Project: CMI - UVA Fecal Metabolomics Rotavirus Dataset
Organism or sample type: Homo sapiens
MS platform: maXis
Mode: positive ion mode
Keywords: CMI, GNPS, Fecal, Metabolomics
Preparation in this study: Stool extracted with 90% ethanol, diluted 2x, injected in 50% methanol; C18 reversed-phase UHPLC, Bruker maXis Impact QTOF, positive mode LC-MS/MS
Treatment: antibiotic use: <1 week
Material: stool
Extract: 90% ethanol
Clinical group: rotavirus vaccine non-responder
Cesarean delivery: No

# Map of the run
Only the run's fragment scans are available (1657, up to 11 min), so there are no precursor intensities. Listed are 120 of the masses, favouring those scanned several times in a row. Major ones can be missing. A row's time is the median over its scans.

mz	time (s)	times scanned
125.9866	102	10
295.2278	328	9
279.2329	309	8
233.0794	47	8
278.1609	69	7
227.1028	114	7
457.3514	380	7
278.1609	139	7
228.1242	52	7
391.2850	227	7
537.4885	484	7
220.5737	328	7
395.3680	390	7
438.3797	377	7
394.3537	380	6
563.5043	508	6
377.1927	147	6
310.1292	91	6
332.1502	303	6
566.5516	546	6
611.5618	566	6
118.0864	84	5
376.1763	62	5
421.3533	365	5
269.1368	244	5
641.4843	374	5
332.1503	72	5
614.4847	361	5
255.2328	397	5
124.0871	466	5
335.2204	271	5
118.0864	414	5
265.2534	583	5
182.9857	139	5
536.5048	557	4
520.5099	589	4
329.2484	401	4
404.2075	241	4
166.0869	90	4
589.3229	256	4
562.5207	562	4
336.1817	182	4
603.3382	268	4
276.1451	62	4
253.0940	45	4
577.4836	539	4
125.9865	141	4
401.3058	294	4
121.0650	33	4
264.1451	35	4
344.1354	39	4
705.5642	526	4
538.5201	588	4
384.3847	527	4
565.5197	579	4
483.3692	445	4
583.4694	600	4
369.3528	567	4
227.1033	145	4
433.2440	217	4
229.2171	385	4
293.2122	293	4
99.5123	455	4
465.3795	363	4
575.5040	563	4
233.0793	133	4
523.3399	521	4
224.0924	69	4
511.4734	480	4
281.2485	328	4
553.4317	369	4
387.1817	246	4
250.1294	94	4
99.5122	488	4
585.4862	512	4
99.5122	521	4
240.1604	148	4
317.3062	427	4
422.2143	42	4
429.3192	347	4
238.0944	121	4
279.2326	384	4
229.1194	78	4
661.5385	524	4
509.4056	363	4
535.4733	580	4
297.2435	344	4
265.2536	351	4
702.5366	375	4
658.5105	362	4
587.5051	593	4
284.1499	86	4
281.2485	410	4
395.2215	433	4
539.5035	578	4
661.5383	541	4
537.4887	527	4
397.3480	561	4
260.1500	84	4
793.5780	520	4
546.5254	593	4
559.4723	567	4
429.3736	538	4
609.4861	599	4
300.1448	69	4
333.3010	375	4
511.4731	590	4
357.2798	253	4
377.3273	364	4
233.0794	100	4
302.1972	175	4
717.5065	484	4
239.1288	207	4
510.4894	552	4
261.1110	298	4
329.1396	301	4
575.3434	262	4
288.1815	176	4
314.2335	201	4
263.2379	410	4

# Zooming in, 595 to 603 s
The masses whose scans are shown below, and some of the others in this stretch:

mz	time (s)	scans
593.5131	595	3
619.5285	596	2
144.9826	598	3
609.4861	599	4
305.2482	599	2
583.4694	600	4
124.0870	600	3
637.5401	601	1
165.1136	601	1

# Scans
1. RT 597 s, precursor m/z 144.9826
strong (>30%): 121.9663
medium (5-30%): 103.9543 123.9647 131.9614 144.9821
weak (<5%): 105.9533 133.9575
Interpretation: Likely inorganic or metal-containing ion. This scan alone may not settle the call. Confidence 0.77.

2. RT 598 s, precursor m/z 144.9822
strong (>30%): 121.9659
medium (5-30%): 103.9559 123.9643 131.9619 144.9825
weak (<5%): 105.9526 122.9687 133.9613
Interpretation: Likely inorganic or metal-containing ion. Confidence 0.80.

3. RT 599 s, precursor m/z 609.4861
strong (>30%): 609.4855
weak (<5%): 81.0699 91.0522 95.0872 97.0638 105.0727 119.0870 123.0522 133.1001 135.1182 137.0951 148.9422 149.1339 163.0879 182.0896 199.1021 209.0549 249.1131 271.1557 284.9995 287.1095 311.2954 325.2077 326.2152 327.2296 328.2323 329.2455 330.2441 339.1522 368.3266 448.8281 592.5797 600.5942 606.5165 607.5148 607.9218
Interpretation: Best ion formula, uncertain: C38H66NaO4+.

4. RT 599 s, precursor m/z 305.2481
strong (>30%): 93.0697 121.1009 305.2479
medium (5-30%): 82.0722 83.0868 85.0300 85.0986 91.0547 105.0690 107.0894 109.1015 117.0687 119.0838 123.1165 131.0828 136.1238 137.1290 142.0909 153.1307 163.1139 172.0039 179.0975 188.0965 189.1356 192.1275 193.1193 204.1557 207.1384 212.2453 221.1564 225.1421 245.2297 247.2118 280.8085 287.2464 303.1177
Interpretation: Composition C20H33O2+; not identified further.

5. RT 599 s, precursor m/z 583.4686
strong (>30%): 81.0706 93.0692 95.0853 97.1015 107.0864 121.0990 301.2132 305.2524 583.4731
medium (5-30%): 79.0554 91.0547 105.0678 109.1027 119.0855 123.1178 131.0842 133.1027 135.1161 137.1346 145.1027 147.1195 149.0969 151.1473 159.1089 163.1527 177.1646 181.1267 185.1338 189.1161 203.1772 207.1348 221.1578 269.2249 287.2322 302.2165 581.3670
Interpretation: Low-mass fragments fit 119.0855 C9H11+, 107.0864 C8H11+, 97.1015 C7H13+, 95.0853 C7H11+, 81.0706 C6H9+.

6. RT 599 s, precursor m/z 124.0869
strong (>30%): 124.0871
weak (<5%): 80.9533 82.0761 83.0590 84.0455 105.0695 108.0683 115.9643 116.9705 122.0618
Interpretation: Composition C6H10N3+; not identified further. This scan alone may not settle the call.

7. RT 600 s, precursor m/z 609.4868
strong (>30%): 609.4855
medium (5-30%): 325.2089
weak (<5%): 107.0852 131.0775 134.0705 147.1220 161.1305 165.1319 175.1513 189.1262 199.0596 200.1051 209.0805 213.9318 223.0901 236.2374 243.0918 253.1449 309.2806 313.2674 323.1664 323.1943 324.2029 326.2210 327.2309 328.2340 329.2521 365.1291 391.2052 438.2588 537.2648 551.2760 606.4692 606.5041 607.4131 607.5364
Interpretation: Composition C38H66NaO4+; not identified further. This ion alone may not settle the call.

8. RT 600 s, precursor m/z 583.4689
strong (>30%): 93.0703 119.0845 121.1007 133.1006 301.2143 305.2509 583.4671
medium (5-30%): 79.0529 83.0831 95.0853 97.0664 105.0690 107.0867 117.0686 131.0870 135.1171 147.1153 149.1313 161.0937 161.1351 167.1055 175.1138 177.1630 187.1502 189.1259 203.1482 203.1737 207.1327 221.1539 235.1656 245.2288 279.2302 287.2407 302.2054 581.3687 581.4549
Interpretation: Low-mass fragments fit 135.1171 C10H15+, 121.1007 C9H13+, 95.0853 C7H11+, 93.0703 C7H9+.

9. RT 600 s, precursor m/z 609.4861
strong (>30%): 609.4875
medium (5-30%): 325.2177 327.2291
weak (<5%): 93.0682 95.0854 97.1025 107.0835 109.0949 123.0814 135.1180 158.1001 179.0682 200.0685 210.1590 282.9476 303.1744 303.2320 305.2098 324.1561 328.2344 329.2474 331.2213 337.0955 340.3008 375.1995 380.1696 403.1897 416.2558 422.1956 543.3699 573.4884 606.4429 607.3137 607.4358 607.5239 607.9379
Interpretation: Best ion formula, uncertain: C38H66NaO4+. This ion alone may not settle the call.

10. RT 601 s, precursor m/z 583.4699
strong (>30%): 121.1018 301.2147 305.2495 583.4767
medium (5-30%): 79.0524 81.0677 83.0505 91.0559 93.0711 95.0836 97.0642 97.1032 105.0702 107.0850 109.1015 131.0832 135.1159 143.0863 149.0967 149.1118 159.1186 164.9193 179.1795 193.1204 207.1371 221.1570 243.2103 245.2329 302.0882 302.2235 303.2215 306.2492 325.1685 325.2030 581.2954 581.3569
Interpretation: Best ion formula, uncertain: C36H64NaO4+. Confidence 0.59.

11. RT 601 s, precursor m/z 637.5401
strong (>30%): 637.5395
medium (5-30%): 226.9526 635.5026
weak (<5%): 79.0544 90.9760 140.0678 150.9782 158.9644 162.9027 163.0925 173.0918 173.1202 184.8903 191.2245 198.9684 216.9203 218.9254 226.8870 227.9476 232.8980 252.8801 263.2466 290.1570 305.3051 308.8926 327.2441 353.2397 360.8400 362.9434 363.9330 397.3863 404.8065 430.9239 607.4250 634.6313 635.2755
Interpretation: Likely inorganic or metal-containing ion. Confidence 0.65.

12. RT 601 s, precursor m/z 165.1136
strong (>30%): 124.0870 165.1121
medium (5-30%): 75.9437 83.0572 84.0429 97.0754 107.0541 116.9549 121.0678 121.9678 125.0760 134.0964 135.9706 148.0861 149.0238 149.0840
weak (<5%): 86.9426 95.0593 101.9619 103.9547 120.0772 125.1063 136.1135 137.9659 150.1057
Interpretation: Precursor loses NH3 to 148.0861. Low-mass fragments fit 134.0964 C9H12N+, 124.0870 C6H10N3+.

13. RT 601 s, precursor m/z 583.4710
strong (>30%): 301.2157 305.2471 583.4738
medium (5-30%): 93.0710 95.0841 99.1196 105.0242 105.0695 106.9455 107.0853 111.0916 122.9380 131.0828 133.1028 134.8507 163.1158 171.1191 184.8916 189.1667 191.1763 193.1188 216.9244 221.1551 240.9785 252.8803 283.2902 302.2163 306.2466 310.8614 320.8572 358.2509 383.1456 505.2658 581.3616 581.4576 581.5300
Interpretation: Best ion formula, uncertain: C36H64NaO4+. Confidence 0.57.

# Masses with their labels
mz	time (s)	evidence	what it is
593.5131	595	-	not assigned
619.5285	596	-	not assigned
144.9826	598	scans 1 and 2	probably an inorganic or metal-containing ion
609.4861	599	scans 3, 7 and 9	tentatively C38H66NaO4+
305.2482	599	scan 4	probably C20H33O2+
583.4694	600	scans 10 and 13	tentatively C36H64NaO4+
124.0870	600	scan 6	probably C6H10N3+
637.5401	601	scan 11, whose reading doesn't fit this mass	not assigned
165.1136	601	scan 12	not assigned